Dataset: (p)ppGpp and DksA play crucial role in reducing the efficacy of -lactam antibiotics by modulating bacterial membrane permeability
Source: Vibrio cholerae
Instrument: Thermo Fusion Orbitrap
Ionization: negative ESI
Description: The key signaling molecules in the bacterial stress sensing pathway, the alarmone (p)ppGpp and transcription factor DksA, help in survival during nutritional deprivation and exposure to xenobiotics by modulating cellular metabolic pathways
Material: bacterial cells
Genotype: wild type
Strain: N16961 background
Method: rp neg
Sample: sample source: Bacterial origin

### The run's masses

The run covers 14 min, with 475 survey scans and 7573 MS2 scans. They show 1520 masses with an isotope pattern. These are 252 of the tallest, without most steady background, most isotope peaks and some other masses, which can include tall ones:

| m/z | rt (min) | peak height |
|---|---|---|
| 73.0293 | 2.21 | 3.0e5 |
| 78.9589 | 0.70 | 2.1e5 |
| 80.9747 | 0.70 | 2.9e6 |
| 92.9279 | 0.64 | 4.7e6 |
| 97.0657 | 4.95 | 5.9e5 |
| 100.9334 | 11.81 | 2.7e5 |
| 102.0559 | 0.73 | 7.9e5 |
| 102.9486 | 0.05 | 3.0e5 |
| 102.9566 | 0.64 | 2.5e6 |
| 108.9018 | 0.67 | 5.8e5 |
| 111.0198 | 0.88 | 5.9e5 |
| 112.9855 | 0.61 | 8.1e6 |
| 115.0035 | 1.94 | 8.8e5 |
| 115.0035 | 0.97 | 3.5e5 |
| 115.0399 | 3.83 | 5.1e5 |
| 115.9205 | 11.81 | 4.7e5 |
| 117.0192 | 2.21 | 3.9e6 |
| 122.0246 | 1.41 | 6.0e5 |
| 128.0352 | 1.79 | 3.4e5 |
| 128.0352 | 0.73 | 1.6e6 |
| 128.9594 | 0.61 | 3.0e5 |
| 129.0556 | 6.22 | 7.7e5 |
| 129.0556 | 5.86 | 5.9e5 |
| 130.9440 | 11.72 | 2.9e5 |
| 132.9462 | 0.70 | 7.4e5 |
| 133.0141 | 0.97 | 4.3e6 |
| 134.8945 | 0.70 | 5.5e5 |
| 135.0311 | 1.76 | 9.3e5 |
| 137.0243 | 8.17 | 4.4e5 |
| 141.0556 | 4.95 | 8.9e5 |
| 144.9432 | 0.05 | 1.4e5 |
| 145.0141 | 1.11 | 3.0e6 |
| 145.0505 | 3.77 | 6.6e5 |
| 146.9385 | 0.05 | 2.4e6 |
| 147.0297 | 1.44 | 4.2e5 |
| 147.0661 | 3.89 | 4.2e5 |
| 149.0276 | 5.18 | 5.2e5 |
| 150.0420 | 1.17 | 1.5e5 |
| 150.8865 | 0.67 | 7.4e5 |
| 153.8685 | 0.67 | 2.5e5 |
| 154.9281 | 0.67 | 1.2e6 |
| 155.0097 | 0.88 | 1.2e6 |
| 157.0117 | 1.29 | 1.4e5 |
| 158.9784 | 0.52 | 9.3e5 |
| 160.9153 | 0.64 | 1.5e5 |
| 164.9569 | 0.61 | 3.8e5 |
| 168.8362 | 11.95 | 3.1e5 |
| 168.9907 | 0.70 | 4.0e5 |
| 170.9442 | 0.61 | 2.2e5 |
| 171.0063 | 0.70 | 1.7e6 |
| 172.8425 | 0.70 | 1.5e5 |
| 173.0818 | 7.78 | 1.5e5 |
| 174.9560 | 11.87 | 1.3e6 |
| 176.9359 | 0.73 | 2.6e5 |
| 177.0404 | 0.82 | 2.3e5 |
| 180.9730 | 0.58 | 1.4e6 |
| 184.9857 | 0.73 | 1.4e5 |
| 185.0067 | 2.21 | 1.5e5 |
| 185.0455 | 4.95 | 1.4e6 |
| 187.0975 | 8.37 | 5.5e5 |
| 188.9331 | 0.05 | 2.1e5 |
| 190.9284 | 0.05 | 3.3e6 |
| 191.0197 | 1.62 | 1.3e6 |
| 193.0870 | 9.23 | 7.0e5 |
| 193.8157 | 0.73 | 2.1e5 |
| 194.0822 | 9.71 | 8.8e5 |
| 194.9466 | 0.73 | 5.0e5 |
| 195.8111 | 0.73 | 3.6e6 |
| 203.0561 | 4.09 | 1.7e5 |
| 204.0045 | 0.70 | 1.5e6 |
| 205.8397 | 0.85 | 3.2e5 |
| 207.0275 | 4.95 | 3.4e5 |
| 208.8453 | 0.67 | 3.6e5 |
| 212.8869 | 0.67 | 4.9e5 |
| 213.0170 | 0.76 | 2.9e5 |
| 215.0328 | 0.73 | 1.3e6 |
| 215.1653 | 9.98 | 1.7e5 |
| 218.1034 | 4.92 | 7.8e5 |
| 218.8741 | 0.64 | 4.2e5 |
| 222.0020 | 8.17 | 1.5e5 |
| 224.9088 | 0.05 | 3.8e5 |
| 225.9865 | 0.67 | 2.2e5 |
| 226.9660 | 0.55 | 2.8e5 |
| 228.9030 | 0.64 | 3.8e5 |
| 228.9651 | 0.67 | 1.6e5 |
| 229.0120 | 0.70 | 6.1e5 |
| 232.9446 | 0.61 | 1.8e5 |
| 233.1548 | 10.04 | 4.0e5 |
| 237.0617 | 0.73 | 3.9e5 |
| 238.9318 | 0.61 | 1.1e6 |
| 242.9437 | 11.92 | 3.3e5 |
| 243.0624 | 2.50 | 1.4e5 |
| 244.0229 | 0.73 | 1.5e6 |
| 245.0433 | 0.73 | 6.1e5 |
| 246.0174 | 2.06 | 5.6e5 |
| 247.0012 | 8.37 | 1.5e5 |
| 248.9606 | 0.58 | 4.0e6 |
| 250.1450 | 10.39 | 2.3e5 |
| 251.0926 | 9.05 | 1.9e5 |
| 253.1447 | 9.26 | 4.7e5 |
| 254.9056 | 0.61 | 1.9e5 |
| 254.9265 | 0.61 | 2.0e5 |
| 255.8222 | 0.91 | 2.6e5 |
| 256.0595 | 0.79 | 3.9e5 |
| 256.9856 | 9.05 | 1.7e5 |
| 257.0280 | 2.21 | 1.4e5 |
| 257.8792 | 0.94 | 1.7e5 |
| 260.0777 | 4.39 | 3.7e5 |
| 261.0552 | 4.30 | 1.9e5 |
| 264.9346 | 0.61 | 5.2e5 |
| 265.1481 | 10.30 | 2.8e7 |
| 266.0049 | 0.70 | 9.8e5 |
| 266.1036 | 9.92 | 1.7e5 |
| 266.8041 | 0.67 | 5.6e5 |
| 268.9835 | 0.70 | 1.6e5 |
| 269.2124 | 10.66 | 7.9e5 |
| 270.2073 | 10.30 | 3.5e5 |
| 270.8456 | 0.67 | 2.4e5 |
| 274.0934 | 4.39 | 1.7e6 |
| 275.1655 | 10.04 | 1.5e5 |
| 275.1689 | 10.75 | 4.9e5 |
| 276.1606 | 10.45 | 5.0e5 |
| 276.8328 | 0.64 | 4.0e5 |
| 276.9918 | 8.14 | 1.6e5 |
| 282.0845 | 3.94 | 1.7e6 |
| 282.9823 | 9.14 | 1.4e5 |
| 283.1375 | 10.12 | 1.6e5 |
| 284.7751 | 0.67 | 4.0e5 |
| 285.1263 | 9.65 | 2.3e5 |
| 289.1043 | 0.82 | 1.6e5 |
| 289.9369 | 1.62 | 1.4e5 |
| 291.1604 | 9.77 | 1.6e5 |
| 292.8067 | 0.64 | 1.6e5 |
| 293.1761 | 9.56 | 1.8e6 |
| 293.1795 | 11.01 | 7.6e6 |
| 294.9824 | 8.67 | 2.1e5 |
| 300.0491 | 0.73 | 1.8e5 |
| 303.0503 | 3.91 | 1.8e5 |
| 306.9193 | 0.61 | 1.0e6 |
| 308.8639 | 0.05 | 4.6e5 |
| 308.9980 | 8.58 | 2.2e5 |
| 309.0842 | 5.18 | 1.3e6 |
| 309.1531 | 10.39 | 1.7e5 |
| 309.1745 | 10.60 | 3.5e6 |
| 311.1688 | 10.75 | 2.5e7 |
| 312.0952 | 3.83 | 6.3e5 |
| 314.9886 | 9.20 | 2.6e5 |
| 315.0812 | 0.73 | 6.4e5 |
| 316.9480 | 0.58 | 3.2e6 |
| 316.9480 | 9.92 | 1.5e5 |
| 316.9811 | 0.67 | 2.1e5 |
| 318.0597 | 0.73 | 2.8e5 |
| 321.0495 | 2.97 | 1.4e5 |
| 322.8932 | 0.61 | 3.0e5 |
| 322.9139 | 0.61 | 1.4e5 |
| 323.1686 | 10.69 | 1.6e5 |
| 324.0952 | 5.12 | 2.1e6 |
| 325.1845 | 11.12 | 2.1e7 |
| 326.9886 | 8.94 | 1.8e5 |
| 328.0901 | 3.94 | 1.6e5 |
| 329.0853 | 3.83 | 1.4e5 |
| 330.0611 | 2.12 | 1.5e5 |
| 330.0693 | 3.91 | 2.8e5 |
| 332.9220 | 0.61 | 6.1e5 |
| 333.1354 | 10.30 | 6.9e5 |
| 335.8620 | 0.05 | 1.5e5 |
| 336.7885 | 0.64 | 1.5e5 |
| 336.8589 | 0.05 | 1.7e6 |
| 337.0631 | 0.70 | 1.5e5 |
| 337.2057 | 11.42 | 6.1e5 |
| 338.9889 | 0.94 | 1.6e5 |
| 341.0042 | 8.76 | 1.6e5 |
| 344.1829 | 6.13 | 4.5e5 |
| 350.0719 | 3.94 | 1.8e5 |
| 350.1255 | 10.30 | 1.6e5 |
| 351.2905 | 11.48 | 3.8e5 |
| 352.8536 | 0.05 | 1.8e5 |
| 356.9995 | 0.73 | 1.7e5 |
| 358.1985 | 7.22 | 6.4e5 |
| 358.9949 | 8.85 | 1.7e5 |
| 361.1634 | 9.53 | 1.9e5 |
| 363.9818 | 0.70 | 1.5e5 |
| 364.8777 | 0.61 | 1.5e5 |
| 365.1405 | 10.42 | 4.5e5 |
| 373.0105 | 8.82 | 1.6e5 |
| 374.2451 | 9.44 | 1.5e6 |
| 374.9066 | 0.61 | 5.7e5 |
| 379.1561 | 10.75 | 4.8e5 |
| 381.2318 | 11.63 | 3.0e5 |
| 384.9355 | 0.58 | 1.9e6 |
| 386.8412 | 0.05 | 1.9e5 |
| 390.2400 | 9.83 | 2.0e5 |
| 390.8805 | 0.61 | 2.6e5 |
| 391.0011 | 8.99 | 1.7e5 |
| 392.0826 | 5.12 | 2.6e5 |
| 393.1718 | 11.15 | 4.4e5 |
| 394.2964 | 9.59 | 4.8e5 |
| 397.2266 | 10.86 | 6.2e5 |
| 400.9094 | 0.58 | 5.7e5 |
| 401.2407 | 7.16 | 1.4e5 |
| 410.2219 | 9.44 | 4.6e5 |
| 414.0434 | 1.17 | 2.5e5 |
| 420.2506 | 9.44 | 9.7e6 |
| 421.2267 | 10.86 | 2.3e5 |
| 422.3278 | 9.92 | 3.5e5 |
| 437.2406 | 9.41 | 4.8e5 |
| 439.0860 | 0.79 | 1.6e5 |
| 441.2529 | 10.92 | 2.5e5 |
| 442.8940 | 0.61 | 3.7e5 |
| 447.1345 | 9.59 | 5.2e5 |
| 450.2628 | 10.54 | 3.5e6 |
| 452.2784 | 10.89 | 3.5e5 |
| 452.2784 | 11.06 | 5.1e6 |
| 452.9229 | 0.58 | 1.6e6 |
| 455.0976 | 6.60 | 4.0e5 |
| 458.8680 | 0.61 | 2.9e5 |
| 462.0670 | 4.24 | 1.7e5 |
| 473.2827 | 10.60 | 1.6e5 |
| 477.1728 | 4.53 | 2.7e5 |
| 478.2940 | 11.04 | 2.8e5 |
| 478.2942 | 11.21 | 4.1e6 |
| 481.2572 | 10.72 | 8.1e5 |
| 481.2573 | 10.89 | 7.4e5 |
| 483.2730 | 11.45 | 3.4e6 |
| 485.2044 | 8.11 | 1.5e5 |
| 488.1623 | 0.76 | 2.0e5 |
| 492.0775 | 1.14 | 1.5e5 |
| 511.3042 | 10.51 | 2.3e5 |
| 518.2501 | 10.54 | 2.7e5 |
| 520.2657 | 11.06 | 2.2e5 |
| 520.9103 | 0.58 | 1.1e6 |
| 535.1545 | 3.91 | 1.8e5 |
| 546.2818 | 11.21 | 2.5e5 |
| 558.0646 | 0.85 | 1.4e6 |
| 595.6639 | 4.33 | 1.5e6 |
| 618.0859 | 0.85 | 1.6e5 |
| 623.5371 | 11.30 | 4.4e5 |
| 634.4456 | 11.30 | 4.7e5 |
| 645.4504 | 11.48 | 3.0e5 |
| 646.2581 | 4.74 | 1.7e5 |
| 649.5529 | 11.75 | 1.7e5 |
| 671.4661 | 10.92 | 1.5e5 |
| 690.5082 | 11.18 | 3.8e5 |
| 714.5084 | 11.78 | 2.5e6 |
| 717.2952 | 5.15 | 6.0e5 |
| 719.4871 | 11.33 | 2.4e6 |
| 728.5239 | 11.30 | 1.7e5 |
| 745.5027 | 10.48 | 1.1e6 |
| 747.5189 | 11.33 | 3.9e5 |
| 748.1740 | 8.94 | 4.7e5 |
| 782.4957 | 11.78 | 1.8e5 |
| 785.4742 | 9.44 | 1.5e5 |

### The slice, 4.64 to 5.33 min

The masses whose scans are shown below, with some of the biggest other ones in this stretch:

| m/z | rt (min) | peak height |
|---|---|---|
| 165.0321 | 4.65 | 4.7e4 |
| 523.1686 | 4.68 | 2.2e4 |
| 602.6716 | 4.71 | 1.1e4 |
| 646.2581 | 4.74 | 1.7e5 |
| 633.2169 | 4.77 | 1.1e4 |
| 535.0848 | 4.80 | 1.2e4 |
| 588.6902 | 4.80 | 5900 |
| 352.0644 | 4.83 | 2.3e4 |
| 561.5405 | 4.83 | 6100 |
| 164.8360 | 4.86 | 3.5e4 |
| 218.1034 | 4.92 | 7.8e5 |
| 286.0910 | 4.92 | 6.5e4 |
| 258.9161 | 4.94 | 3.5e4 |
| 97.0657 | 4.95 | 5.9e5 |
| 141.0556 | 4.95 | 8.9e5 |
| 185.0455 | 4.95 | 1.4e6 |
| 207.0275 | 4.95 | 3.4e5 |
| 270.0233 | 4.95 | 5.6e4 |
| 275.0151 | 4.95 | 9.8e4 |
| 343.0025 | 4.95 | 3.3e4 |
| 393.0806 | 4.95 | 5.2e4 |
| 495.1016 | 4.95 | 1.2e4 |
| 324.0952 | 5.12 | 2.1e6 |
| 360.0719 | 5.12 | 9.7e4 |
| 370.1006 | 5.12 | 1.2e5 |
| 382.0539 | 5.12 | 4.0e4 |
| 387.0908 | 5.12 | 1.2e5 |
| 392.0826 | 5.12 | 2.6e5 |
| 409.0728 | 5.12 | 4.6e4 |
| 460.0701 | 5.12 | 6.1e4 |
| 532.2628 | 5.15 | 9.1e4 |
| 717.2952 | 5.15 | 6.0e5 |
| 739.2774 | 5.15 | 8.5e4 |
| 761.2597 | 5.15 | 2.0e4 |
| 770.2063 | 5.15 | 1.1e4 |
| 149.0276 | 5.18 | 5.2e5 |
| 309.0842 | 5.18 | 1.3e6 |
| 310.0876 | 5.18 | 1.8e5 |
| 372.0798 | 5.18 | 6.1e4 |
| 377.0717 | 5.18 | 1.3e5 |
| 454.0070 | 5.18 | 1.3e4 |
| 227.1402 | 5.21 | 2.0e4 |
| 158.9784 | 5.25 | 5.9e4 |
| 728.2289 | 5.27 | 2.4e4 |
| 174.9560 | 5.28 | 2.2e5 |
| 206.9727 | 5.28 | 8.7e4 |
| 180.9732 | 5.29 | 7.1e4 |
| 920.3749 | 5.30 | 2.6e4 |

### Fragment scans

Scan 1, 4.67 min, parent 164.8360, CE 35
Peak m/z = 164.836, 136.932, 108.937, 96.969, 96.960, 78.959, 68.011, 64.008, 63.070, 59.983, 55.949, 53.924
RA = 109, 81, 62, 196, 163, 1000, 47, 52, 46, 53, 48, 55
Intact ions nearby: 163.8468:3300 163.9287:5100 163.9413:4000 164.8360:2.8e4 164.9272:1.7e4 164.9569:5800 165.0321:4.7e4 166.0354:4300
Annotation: Likely inorganic or metal-containing ion. Estimated probability 0.80. The spectrum may be mixed.

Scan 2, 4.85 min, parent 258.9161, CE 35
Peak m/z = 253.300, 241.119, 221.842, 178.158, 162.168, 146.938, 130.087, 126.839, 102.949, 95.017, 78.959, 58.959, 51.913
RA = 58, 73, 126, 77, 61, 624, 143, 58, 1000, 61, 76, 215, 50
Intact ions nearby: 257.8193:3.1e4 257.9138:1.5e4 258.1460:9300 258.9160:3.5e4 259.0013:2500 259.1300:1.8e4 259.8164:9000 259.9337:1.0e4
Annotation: Likely inorganic or metal-containing ion. Estimated probability 0.80.

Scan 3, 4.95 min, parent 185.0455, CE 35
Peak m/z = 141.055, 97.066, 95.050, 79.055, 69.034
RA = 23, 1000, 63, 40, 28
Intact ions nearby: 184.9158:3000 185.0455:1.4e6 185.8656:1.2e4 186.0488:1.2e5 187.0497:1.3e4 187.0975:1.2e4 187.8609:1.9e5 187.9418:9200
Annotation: Ion C8H9O5-, likely [M-H]- of C8H10O5; structure open. Estimated probability 0.97.
Peak assignments: m/z 97.066 C6H9O- (C2O4 lost); m/z 95.050 C6H7O- (C2H2O4 lost); m/z 79.055 C6H7- (C2H2O5 lost)
Ranked candidates for C8H10O5 [M-H]-: 3-(2-hydroxy-4-methyl-5-oxo-2H-furan-3-yl)propanoic acid, CC1=C(CCC(=O)O)C(O)OC1=O: 10%; none of these: 90%

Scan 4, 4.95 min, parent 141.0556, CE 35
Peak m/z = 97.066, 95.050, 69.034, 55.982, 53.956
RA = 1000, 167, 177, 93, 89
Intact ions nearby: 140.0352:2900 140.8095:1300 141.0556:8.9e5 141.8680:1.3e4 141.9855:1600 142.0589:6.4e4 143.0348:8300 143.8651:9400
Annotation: The ion is C7H9O3-. Estimated probability 0.94.
Peak assignments: m/z 97.066 C6H9O- (CO2 lost); m/z 95.050 C6H7O- (CH2O2 lost); m/z 69.034 C4H5O- (C3H4O2 lost)

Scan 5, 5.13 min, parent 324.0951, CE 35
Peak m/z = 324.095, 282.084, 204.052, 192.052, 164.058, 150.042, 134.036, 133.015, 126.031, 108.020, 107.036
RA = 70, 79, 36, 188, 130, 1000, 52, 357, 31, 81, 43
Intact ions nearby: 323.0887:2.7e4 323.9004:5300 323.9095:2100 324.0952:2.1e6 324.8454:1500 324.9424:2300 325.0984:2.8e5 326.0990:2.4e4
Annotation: The ion is C12H14N5O6-. Estimated probability 1.00.
Peak assignments: m/z 324.095 C12H14N5O6- precursor; m/z 282.084 C10H12N5O5- (C2H2O lost); m/z 192.052 C7H6N5O2- (C5H8O4 lost); m/z 164.058 C6H6N5O- (C6H8O5 lost); m/z 150.042 C5H4N5O- (C7H10O5 lost); m/z 134.036 C6H4N3O- (C6H10N2O5 lost); m/z 108.020 C4H2N3O-; m/z 107.036 C4H3N4-

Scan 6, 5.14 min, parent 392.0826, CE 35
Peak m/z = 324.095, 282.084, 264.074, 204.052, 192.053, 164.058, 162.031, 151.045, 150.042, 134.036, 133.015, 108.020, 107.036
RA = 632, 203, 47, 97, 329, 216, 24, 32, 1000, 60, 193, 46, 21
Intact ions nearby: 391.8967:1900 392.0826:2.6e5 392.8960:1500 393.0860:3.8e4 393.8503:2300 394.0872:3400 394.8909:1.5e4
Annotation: Elutes with scan 5, and the two masses fit one molecule, C12H15N5O6, as [M-H]- there and [M-H+HCOONa]- here. So this ion is probably C13H15N5NaO8-.
Peak assignments: m/z 324.095 C12H14N5O6- (CHNaO2 lost); m/z 282.084 C10H12N5O5- (C3H3NaO3 lost); m/z 264.074 C10H10N5O4- (C3H5NaO4 lost); m/z 204.052 C8H6N5O2- (C5H9NaO6 lost); m/z 192.053 C7H6N5O2-; m/z 164.058 C6H6N5O-; m/z 150.042 C5H4N5O-; m/z 134.036 C6H4N3O-; m/z 108.020 C4H2N3O-

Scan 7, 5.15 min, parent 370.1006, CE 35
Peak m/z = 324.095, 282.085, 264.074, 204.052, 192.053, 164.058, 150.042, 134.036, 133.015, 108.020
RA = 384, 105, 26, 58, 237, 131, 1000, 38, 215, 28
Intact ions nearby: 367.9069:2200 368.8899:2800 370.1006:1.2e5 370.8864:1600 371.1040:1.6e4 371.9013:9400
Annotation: Appears at about the same time as scan 6, and together they fit one molecule, C12H15N5O6, as [M-H+HCOONa]- there and [M+HCOO]- here. That would make the ion C13H16N5O8-.
Peak assignments: m/z 324.095 C12H14N5O6- (CH2O2 lost); m/z 282.085 C10H12N5O5- (C3H4O3 lost); m/z 204.052 C8H6N5O2- (C5H10O6 lost); m/z 192.053 C7H6N5O2- (C6H10O6 lost); m/z 164.058 C6H6N5O-; m/z 150.042 C5H4N5O-

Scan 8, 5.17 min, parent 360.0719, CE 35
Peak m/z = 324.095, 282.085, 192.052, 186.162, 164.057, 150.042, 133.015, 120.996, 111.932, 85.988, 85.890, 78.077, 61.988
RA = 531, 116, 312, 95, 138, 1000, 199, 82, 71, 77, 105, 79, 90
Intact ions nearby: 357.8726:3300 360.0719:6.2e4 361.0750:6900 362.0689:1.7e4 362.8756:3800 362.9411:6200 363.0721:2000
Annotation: Comes out with scan 6, and together they fit one molecule, C12H15N5O6, as [M-H+HCOONa]- there and [M+Cl]- here. That would make the ion C12H15ClN5O6-.
Peak assignments: m/z 324.095 C12H14N5O6- (HCl lost); m/z 282.085 C10H12N5O5- (C2H3ClO lost); m/z 192.052 C7H6N5O2- (C5H9ClO4 lost); m/z 150.042 C5H4N5O-; m/z 85.988 C2NO3-
Ranked candidates for C12H15N5O6 [M+Cl]-: CC(=O)OCC1OC(n2cnc3c(=O)[nH]c(N)nc32)C(O)C1O: 18%; CC(=O)Nc1nc2c(ncn2C2OC(CO)C(O)C2O)c(=O)[nH]1: 6%; none of these: 76%

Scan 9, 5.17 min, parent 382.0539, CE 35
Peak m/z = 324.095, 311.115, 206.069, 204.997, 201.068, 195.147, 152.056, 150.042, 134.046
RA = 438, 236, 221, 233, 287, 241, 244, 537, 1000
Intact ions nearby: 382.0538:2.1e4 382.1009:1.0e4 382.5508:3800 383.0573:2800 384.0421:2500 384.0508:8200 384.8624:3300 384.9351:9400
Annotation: The ion is C12H14ClN5NaO6-. This ion alone may not settle the call. Estimated probability 0.97.
Peak assignments: m/z 324.095 C12H14N5O6- (ClNa lost); m/z 150.042 C5H4N5O-

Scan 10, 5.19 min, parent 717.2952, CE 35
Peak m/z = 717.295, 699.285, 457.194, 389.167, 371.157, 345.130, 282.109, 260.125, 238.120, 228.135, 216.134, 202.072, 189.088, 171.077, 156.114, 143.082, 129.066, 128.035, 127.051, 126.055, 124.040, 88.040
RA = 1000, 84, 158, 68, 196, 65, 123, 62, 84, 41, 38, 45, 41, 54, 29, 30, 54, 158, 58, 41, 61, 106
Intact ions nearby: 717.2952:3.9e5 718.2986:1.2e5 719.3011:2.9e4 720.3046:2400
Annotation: Ion C29H45N6O15-, likely [M-H]- of C29H46N6O15; structure open. Estimated probability 0.93.
Peak assignments: m/z 717.295 C29H45N6O15- precursor; m/z 699.285 C29H43N6O14- (H2O lost); m/z 457.194 C19H29N4O9-; m/z 389.167 C15H25N4O8-; m/z 371.157 C15H23N4O7-; m/z 282.109 C12H16N3O5-; m/z 260.125 C10H18N3O5-; m/z 238.120 C11H16N3O3-; m/z 228.135 C10H18N3O3-; m/z 216.134 C9H18N3O3-; m/z 202.072 C8H12NO5-; m/z 189.088 C7H13N2O4-; m/z 171.077 C7H11N2O3-; m/z 156.114 C7H14N3O-; m/z 143.082 C6H11N2O2-; m/z 129.066 C5H9N2O2-; m/z 128.035 C5H6NO3-; m/z 127.051 C5H7N2O2-; m/z 126.055 C6H8NO2-; m/z 124.040 C6H6NO2-; m/z 88.040 C3H6NO2-

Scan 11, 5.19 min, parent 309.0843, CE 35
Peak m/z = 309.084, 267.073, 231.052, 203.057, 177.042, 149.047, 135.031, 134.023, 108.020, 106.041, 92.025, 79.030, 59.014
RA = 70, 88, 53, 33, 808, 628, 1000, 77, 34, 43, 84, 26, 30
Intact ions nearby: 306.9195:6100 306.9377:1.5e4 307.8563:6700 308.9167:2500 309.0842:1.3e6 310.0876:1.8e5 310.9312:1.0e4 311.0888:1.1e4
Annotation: The ion is C12H13N4O6-. Estimated probability 1.00.
Peak assignments: m/z 309.084 C12H13N4O6- precursor; m/z 267.073 C10H11N4O5- (C2H2O lost); m/z 231.052 C10H7N4O3- (C2H6O3 lost); m/z 177.042 C7H5N4O2- (C5H8O4 lost); m/z 149.047 C6H5N4O- (C6H8O5 lost); m/z 135.031 C5H3N4O- (C7H10O5 lost); m/z 106.041 C5H4N3-; m/z 92.025 C4H2N3-

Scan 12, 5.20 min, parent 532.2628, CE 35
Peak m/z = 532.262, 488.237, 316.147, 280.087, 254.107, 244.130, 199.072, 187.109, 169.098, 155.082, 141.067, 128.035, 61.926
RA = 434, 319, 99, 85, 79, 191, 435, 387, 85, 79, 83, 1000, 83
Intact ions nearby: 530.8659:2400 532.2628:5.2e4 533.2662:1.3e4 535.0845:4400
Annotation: Ion C22H38N5O10-, likely [M-H]- of C22H39N5O10; structure open. Estimated probability 0.97.
Peak assignments: m/z 532.262 C22H38N5O10- precursor; m/z 316.147 C8H22N5O8-; m/z 280.087 C19H10N3-; m/z 244.130 C10H18N3O4-; m/z 199.072 C8H11N2O4-; m/z 187.109 C8H15N2O3-; m/z 169.098 C8H13N2O2-; m/z 155.082 C7H11N2O2-; m/z 141.067 C6H9N2O2-; m/z 128.035 C5H6NO3-

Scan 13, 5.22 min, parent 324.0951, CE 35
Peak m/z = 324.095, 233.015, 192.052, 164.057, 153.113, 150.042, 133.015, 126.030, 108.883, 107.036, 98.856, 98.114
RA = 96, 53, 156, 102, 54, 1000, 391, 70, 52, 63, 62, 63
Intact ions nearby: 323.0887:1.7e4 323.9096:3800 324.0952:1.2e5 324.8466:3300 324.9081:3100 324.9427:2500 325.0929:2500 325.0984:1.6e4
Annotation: Appears at about the same time as scan 6, and the two masses fit one molecule, C12H15N5O6, as [M-H+HCOONa]- there and [M-H]- here. The ion is then C12H14N5O6-.
Peak assignments: m/z 324.095 C12H14N5O6- precursor; m/z 192.052 C7H6N5O2- (C5H8O4 lost); m/z 164.057 C6H6N5O- (C6H8O5 lost); m/z 150.042 C5H4N5O- (C7H10O5 lost); m/z 126.030 C4H4N3O2- (C8H10N2O4 lost); m/z 107.036 C4H3N4-

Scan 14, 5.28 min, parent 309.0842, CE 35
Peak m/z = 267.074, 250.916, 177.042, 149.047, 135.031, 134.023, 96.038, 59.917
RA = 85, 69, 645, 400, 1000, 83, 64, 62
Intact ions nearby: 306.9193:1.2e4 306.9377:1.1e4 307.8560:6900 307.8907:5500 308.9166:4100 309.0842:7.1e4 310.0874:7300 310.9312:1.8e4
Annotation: The ion is C12H13N4O6-. Estimated probability 1.00.
Peak assignments: m/z 177.042 C7H5N4O2- (C5H8O4 lost); m/z 149.047 C6H5N4O- (C6H8O5 lost); m/z 135.031 C5H3N4O- (C7H10O5 lost)

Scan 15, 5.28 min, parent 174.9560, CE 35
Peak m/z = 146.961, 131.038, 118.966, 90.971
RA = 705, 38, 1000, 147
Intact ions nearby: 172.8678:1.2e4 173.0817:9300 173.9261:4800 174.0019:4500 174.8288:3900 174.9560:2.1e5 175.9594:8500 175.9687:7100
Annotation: Probably not a sample metabolite as such: calcium adduct ion, CaC3H3O6-. Estimated probability 0.89.

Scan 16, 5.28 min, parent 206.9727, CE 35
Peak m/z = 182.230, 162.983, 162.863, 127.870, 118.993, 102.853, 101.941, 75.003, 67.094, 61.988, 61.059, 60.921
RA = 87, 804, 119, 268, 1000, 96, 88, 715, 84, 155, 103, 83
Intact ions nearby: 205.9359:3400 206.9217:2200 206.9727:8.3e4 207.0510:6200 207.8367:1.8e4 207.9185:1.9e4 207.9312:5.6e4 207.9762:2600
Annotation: Likely inorganic or metal-containing ion. A better scan would help confirm this. Estimated probability 0.78.

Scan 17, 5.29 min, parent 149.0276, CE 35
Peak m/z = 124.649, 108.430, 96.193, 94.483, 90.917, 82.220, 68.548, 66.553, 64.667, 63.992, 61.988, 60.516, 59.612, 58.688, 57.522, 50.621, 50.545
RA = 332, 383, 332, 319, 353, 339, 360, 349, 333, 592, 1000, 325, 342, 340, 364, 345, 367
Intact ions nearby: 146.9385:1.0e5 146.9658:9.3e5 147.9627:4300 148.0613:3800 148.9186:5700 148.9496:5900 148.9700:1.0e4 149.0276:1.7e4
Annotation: Tentative composition C5H9O3S-. A better scan would help confirm this. Much of the strong signal is not assigned to this ion. The spectrum may be mixed.

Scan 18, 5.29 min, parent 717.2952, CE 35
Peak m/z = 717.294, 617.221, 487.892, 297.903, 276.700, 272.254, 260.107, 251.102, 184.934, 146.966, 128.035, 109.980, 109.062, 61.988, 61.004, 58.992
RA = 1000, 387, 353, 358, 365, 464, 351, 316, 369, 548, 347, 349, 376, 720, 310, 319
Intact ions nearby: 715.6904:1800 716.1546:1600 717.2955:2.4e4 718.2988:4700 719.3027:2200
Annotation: The ion is C29H45N6O15-. A better scan would help confirm this.

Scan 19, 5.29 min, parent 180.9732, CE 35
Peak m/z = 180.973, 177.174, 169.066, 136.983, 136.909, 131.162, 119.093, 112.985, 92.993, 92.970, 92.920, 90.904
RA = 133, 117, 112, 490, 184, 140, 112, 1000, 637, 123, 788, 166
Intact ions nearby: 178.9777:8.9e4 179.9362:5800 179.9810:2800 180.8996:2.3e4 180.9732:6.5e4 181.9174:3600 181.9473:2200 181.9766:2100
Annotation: Likely inorganic or metal-containing ion. Estimated probability 0.80.

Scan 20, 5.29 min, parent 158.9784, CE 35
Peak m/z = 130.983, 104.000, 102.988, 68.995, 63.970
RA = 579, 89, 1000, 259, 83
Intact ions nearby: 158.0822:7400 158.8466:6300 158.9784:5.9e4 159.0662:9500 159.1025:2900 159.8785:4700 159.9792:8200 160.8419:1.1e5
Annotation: Probably not a sample metabolite as such: magnesium adduct ion, MgC3H3O6-. A better scan would help confirm this. Estimated probability 0.84.

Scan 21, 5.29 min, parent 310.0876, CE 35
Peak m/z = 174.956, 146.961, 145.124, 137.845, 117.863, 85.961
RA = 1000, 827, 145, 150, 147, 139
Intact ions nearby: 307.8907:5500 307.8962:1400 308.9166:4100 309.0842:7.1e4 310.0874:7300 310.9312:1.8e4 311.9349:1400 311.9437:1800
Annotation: The ion is C12H13N4O6-. The selected precursor is its M+1 isotope peak.

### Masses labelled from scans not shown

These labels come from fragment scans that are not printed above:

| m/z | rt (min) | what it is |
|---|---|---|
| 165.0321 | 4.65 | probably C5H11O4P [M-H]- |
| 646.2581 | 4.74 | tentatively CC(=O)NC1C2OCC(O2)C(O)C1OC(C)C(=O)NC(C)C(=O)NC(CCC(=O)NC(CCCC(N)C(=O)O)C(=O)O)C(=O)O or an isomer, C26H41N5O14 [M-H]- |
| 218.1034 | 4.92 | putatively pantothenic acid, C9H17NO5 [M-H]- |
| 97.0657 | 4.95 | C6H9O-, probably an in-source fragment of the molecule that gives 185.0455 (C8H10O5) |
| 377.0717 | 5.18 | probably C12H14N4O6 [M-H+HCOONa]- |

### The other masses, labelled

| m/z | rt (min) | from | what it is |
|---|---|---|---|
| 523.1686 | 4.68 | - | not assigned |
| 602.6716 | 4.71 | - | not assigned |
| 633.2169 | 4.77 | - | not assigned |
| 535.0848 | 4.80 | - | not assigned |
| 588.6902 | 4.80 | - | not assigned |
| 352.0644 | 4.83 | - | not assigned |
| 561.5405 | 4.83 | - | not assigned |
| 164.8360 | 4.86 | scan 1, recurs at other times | probably an inorganic or metal-containing ion (perhaps background, or a peak's tail) |
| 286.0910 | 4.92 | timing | probably [M-H+HCOONa]- of the molecule that gives 218.1034 (putatively pantothenic acid) |
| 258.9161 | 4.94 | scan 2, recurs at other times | probably an inorganic or metal-containing ion (perhaps background, or a peak's tail) |
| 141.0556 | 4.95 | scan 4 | C7H9O3- |
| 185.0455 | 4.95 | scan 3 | probably C8H10O5 [M-H]- |
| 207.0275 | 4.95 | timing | probably [M+Na-2H]- of the molecule that gives 185.0455 (C8H10O5) |
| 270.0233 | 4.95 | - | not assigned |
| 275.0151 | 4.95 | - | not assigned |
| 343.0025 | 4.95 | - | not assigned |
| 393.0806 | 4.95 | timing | probably [2M+Na-2H]- of the molecule that gives 185.0455 (C8H10O5) |
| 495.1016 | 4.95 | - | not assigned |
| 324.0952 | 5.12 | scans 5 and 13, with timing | probably [M-H]- of the molecule that gives 392.0826 (C12H15N5O6) |
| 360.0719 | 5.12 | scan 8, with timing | probably [M+Cl]- of the molecule that gives 392.0826 (C12H15N5O6) |
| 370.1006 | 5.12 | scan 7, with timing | probably [M+HCOO]- of the molecule that gives 392.0826 (C12H15N5O6) |
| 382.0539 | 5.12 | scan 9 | probably C12H14ClN5NaO6- |
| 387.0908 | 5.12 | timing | probably [M+NO3]- of the molecule that gives 392.0826 (C12H15N5O6) |
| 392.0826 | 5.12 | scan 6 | probably C12H15N5O6 [M-H+HCOONa]- |
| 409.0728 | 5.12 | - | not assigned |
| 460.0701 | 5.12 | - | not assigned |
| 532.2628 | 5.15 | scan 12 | probably C22H39N5O10 [M-H]- |
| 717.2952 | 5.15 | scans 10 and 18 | probably C29H46N6O15 [M-H]- |
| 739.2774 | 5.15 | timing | probably [M+Na-2H]- of the molecule that gives 717.2952 (C29H46N6O15) |
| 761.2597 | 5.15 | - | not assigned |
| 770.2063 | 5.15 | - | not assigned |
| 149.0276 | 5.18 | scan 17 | tentatively C5H9O3S- (the spectrum may be mixed) |
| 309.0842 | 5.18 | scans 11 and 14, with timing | probably [M-H]- of the molecule that gives 377.0717 (C12H14N4O6) |
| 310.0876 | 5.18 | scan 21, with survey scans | probably an isotope peak of 309.0842 |
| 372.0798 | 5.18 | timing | probably [M+NO3]- of the molecule that gives 377.0717 (C12H14N4O6) |
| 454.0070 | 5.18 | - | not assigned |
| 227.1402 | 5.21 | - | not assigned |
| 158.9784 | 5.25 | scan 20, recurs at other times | probably a magnesium adduct ion (perhaps background, or a peak's tail) |
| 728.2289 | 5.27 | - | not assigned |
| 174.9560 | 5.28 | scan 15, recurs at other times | probably a calcium adduct ion (perhaps background, or a peak's tail) |
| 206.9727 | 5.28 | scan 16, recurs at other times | probably an inorganic or metal-containing ion (perhaps background, or a peak's tail) |
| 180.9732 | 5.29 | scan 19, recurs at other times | probably an inorganic or metal-containing ion (perhaps background, or a peak's tail) |
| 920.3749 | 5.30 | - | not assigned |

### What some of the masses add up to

- At 4.92 min, 2 masses probably come from one molecule, putatively pantothenic acid (C9H17NO5): 218.1034 [M-H]- and 286.0910 [M-H+HCOONa]-.
- At 4.95 min, 4 masses probably come from one molecule, C8H10O5: 185.0455 [M-H]-, 207.0275 [M+Na-2H]-, 393.0806 [2M+Na-2H]- and 97.0657 fragment.
- At 5.12 min, 5 masses probably come from one molecule, C12H15N5O6: 392.0826 [M-H+HCOONa]-, 324.0952 [M-H]-, 370.1006 [M+HCOO]-, 360.0719 [M+Cl]- and 387.0908 [M+NO3]-.
- At 5.15 min, 2 masses probably come from one molecule, C29H46N6O15: 717.2952 [M-H]- and 739.2774 [M+Na-2H]-.
- At 5.18 min, 3 masses probably come from one molecule, C12H14N4O6: 377.0717 [M-H+HCOONa]-, 309.0842 [M-H]- and 372.0798 [M+NO3]-.